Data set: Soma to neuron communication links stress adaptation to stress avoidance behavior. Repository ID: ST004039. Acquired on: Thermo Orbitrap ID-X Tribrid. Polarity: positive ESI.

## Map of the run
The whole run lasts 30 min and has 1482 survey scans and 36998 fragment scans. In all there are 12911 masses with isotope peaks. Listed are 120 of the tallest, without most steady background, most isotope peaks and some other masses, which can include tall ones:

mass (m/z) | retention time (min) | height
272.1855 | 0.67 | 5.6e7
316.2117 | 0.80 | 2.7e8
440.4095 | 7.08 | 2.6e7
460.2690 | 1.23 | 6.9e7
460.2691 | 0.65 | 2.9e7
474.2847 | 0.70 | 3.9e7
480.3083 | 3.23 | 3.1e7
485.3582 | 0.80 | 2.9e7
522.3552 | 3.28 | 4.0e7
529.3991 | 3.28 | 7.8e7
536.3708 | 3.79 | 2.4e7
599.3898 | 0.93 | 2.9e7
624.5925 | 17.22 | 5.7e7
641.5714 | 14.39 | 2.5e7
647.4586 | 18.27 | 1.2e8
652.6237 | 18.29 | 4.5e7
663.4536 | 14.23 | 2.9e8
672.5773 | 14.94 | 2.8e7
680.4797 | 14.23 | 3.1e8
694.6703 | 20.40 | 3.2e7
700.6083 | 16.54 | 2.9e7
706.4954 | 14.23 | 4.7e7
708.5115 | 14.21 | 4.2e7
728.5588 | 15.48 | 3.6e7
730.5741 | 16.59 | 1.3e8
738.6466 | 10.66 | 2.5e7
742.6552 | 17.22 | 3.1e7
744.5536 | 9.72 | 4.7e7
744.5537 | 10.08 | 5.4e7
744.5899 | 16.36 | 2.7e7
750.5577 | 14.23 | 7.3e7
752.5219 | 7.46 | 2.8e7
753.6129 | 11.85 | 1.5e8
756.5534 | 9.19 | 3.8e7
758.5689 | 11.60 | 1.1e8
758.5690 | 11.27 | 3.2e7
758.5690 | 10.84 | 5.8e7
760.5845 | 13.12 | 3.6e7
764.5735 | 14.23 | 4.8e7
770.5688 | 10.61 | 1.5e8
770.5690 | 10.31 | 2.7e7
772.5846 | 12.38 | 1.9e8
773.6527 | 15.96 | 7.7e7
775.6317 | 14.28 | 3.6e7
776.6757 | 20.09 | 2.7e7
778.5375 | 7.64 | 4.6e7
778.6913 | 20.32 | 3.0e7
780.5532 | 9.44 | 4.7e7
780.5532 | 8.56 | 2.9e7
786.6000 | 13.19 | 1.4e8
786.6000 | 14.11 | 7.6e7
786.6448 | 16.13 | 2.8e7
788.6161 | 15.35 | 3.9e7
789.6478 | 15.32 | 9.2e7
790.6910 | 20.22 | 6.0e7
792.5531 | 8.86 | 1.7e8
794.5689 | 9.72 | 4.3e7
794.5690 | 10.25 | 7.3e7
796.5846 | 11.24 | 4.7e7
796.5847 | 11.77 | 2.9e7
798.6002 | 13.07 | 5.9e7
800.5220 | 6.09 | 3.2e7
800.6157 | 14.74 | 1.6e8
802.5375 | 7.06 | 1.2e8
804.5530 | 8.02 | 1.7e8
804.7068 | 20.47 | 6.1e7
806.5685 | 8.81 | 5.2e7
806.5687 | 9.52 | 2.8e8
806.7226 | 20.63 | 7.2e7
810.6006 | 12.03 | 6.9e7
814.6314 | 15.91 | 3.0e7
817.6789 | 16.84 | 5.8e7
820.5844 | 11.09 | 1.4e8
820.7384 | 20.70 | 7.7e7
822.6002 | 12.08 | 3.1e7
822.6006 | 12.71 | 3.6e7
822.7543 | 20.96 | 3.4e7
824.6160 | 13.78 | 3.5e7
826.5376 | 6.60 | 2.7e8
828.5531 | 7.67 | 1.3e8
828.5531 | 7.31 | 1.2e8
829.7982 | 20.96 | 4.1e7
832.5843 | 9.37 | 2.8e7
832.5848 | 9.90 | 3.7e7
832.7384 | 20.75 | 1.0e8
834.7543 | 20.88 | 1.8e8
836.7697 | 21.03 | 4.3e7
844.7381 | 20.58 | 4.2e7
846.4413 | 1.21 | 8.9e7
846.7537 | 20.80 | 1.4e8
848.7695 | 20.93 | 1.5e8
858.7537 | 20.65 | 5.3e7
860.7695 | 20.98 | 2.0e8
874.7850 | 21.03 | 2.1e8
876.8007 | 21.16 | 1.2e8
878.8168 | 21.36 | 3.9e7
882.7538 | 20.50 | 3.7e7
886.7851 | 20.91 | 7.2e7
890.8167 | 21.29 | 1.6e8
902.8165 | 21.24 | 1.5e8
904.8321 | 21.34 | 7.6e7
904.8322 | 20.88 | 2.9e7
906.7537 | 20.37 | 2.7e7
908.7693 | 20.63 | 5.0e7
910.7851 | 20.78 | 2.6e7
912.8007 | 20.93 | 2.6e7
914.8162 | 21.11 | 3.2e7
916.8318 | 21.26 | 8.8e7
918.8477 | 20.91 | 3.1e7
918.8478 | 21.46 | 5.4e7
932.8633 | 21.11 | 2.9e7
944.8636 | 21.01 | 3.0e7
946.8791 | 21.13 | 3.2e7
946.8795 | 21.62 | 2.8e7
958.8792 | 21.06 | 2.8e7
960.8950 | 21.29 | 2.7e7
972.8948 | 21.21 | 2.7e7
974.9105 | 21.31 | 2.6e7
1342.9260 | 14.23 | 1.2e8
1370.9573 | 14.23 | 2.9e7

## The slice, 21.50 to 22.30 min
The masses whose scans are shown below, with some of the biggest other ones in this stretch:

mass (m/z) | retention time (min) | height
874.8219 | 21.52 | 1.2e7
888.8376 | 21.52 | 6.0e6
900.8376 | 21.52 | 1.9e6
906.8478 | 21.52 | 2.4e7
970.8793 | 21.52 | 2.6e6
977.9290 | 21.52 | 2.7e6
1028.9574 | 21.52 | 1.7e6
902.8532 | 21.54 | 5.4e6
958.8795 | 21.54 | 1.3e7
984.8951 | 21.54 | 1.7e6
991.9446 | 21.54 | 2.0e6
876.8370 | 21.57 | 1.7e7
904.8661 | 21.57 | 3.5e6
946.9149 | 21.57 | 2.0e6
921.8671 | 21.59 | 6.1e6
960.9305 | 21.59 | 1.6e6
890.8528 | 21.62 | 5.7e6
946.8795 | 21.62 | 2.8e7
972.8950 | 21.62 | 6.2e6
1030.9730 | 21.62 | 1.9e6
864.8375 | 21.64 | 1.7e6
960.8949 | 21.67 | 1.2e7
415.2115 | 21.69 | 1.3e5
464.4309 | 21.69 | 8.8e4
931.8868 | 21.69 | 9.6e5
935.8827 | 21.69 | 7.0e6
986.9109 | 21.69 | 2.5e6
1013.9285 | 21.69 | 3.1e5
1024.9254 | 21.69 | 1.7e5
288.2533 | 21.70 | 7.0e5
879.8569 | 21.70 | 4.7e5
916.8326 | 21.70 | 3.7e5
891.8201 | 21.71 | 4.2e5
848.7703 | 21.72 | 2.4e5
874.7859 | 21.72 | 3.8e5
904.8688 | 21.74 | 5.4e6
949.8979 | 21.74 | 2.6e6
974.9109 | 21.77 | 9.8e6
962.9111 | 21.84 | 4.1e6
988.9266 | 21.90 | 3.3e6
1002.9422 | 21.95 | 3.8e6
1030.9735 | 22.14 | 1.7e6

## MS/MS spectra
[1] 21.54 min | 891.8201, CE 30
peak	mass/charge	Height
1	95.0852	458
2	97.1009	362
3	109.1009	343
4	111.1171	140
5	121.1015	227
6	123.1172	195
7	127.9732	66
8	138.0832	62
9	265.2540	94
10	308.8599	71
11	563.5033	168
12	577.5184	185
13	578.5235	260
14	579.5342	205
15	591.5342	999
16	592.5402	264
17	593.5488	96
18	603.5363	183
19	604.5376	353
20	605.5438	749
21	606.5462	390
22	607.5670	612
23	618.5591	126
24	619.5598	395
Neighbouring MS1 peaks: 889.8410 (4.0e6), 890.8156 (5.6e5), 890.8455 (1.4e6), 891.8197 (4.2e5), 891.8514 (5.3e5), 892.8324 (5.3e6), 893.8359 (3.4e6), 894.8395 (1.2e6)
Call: Tentative composition C56H108NO6+. What was isolated is the M+1 isotope of that ion. The spectrum may be mixed.

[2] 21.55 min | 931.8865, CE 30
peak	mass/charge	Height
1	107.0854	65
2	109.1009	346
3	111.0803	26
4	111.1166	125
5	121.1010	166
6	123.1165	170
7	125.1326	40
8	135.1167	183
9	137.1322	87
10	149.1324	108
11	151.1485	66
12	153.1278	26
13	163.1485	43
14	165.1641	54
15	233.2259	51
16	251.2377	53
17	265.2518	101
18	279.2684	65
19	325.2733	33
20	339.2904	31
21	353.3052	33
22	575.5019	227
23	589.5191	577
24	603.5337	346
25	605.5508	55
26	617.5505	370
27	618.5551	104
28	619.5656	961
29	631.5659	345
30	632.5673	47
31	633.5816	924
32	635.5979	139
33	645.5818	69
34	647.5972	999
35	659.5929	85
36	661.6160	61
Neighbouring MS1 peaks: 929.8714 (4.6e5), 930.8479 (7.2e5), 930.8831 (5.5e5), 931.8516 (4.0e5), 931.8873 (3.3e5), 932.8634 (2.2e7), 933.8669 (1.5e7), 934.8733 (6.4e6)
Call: Fragments with one fitting formula: 149.1324 C11H17+, 137.1322 C10H17+, 135.1167 C10H15+, 123.1165 C9H15+, 121.1010 C9H13+, 111.1166 C8H15+, 109.1009 C8H13+, 107.0854 C8H11+. No confident formula. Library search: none. The spectrum may be mixed.

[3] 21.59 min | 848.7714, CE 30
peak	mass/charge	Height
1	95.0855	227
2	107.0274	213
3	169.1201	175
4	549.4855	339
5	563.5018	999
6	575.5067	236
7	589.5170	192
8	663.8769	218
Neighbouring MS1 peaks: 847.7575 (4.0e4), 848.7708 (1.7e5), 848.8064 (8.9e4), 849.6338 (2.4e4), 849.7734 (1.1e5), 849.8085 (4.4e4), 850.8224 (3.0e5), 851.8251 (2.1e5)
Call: triacylglycerol; TG 50:2; C53H98O6; [M+NH4]+.
Fragment ions:
m/z 95.0855 C7H11+
m/z 549.4855 C35H65O4+
m/z 563.5018 C36H67O4+
m/z 589.5170 C38H69O4+

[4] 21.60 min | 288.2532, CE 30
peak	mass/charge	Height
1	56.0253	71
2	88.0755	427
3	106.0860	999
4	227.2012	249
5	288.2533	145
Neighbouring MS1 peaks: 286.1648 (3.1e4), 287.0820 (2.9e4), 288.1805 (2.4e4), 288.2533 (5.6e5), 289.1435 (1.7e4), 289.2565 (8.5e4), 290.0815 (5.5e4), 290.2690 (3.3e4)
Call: [M+H]+ of C16H33NO3: Lauryl diethanolamide, CCCCCCCCCCCC(=O)N(CCO)CCO, or an isomer much like it. Likely class: Fatty Acyls.
Fragment ions:
m/z 88.0755 C4H10NO+
m/z 106.0860 C4H12NO2+
m/z 288.2533 precursor
Candidates for C16H33NO3 [M+H]+, with the chance of each:
Lauryl diethanolamide, CCCCCCCCCCCC(=O)N(CCO)CCO: 0.16
none of these: 0.84

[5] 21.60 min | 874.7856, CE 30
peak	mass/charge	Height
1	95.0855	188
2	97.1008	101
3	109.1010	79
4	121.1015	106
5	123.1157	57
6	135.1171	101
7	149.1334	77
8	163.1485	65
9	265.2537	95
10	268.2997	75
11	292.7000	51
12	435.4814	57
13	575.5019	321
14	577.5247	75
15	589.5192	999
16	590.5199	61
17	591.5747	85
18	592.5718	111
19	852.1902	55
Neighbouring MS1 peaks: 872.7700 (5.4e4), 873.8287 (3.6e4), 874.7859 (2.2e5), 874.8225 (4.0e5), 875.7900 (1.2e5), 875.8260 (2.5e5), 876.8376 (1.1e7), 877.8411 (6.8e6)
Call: Tentative composition C55H104NO6+.
Fragment ions:
m/z 95.0855 C7H11+
m/z 97.1008 C7H13+
m/z 109.1010 C8H13+
m/z 121.1015 C9H13+
m/z 123.1157 C9H15+
m/z 135.1171 C10H15+
m/z 163.1485 C12H19+
m/z 268.2997 C18H38N+
m/z 575.5019 C37H67O4+
m/z 589.5192 C38H69O4+

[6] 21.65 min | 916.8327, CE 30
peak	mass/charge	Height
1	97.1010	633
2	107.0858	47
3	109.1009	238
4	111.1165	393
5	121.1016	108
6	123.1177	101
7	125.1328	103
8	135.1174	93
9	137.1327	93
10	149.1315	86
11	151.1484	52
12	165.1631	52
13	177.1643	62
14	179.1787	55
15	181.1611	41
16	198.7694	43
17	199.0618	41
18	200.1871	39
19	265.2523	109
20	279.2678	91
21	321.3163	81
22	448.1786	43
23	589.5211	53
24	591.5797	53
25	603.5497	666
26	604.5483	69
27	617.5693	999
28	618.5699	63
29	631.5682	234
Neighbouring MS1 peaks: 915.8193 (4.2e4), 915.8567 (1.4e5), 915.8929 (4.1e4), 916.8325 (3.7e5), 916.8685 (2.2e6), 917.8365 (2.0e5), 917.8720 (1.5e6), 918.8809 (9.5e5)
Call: Tentative composition C58H110NO6+.
Fragment ions:
m/z 97.1010 C7H13+
m/z 107.0858 C8H11+
m/z 109.1009 C8H13+
m/z 111.1165 C8H15+
m/z 121.1016 C9H13+
m/z 125.1328 C9H17+
m/z 135.1174 C10H15+
m/z 137.1327 C10H17+
m/z 149.1315 C11H17+
m/z 151.1484 C11H19+
m/z 165.1631 C12H21+
m/z 177.1643 C13H21+
m/z 179.1787 C13H23+
m/z 265.2523 C18H33O+
m/z 279.2678 C19H35O+
m/z 604.5483 C35H74NO6+
m/z 617.5693 C37H77O6+

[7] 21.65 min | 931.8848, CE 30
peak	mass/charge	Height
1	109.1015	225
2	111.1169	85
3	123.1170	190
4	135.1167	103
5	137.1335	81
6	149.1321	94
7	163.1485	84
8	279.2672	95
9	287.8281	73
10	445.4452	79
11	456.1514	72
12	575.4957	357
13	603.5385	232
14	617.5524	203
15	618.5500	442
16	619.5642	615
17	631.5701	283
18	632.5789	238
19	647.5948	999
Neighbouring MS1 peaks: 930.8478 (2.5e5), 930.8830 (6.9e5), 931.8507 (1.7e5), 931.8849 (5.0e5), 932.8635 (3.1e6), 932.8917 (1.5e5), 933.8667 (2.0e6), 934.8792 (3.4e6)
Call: Tentative composition C60H116NO5+.

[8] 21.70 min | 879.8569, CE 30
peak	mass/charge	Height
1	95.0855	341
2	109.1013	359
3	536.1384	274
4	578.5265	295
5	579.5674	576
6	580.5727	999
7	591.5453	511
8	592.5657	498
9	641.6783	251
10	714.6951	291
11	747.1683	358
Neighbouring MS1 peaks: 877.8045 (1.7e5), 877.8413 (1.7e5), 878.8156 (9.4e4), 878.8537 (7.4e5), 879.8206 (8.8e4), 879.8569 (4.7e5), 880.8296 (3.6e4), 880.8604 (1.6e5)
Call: Composition C56H112NO5+; not identified further. What was isolated is the M+1 isotope of that ion.

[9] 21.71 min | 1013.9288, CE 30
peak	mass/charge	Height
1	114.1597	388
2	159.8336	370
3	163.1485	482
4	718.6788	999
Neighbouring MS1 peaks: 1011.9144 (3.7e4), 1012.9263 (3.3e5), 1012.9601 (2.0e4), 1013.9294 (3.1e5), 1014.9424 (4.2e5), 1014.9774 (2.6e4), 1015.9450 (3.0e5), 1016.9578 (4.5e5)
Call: Tentative composition C65H122NO6+. What was isolated is the M+1 isotope of that ion.

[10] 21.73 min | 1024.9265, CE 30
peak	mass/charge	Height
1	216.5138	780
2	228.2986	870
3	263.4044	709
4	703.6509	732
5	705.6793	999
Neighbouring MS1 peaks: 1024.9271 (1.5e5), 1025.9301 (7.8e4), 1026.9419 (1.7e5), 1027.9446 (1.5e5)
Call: Composition C66H122NO6+; not identified further. This scan alone may not settle the call. Much of the strong signal is not assigned to this ion.

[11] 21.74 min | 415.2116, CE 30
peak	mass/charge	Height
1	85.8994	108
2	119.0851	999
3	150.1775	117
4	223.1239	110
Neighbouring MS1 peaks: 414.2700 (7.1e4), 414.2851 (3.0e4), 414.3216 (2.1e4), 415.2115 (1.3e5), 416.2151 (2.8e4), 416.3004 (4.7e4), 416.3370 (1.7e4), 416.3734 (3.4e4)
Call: Tentative composition C24H31O6+. This scan alone may not settle the call.
Fragment ions:
m/z 119.0851 C9H11+
Candidates, with the chance of each:
Schizandrin, COc1cc2c(c(OC)c1OC)-c1c(cc(OC)c(OC)c1OC)CC(C)(O)C(C)C2 as [M+H-H2O]+: 0.21
Dimethyldibenzylidene sorbitol, Cc1ccc(C2OC3COC(c4ccc(C)c(C)c4)OC3C(C(O)CO)O2)cc1C as [M+H]+: 0.04
none of these: 0.75

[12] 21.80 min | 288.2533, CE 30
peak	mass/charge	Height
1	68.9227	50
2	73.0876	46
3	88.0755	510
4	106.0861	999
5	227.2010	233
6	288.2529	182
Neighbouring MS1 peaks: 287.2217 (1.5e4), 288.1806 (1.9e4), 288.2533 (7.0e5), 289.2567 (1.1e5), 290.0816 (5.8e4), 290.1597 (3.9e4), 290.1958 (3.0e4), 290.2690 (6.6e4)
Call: [M+H]+ of C16H33NO3: Lauryl diethanolamide, CCCCCCCCCCCC(=O)N(CCO)CCO, or an isomer much like it. Likely class: Fatty Acyls.
Fragment ions:
m/z 88.0755 C4H10NO+
m/z 106.0861 C4H12NO2+
m/z 227.2010 C14H27O2+ (loss of C2H7NO)
m/z 288.2529 precursor
Candidates for C16H33NO3 [M+H]+, with the chance of each:
Lauryl diethanolamide, CCCCCCCCCCCC(=O)N(CCO)CCO: 0.16
none of these: 0.84

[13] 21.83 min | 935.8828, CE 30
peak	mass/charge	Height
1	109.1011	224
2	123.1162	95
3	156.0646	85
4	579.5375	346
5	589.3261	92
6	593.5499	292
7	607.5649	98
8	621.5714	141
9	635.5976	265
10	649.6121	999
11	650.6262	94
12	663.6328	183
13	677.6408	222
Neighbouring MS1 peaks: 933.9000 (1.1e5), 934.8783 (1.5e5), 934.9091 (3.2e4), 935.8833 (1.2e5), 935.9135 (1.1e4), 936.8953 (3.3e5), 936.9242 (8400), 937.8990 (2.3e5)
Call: Tentative composition C59H116NO6+.

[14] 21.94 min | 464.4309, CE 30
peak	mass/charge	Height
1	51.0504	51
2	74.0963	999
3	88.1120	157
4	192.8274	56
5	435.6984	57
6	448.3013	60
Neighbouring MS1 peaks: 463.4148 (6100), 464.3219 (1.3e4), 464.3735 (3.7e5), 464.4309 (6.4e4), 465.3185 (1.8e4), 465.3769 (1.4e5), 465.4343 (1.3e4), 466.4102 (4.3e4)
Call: Fragments with one fitting formula: 88.1120 C5H14N+, 74.0963 C4H12N+. No confident formula. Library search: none. The spectrum may be mixed.

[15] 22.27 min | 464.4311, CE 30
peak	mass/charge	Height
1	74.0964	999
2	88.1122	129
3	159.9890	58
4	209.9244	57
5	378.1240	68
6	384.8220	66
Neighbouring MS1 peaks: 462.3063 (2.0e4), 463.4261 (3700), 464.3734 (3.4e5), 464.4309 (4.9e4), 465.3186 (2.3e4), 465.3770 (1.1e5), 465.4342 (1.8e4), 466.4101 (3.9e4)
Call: Fragments with one fitting formula: 88.1122 C5H14N+, 74.0964 C4H12N+. No confident formula. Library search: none. The spectrum may be mixed.

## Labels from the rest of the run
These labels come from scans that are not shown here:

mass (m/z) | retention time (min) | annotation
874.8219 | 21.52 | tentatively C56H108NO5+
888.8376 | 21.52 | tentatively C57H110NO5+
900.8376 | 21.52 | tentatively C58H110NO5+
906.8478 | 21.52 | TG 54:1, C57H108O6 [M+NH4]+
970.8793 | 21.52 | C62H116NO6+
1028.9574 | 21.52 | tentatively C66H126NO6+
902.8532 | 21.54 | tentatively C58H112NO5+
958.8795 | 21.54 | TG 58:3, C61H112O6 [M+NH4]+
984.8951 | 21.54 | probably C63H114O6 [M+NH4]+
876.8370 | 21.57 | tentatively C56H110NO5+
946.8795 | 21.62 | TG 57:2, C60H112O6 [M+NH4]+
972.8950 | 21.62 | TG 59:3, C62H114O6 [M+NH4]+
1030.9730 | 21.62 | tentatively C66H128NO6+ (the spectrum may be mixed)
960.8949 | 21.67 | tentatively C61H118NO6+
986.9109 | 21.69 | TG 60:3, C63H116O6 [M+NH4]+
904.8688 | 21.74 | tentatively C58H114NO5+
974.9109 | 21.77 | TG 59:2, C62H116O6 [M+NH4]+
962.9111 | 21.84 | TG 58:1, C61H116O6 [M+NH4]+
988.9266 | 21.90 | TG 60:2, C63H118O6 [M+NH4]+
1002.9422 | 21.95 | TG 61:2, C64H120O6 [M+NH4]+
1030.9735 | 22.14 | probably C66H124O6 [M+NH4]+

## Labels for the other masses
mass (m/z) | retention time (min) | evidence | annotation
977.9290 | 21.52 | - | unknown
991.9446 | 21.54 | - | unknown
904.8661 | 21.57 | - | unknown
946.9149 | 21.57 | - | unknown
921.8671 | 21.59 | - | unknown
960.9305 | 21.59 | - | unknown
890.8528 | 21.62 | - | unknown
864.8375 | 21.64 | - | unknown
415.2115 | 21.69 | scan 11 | tentatively C24H31O6+
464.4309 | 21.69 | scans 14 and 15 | unknown
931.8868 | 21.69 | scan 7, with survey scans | probably an isotope peak of 930.8843
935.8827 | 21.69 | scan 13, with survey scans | probably an isotope peak of 934.8791
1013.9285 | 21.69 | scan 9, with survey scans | probably an isotope peak of 1012.9262
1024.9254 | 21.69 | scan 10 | probably C66H122NO6+ (the spectrum may be mixed)
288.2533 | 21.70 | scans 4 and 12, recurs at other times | Lauryl diethanolamide or an isomer, C16H33NO3 [M+H]+, usually a lab contaminant (perhaps background, or a peak's tail)
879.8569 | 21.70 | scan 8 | perhaps an isotope peak of C56H112NO5+
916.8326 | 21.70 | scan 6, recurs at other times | tentatively C58H110NO6+ (perhaps background, or a peak's tail)
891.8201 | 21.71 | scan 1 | perhaps an isotope peak of C56H108NO6+
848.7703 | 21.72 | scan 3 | TG 50:2, C53H98O6 [M+NH4]+
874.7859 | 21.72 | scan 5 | tentatively C55H104NO6+
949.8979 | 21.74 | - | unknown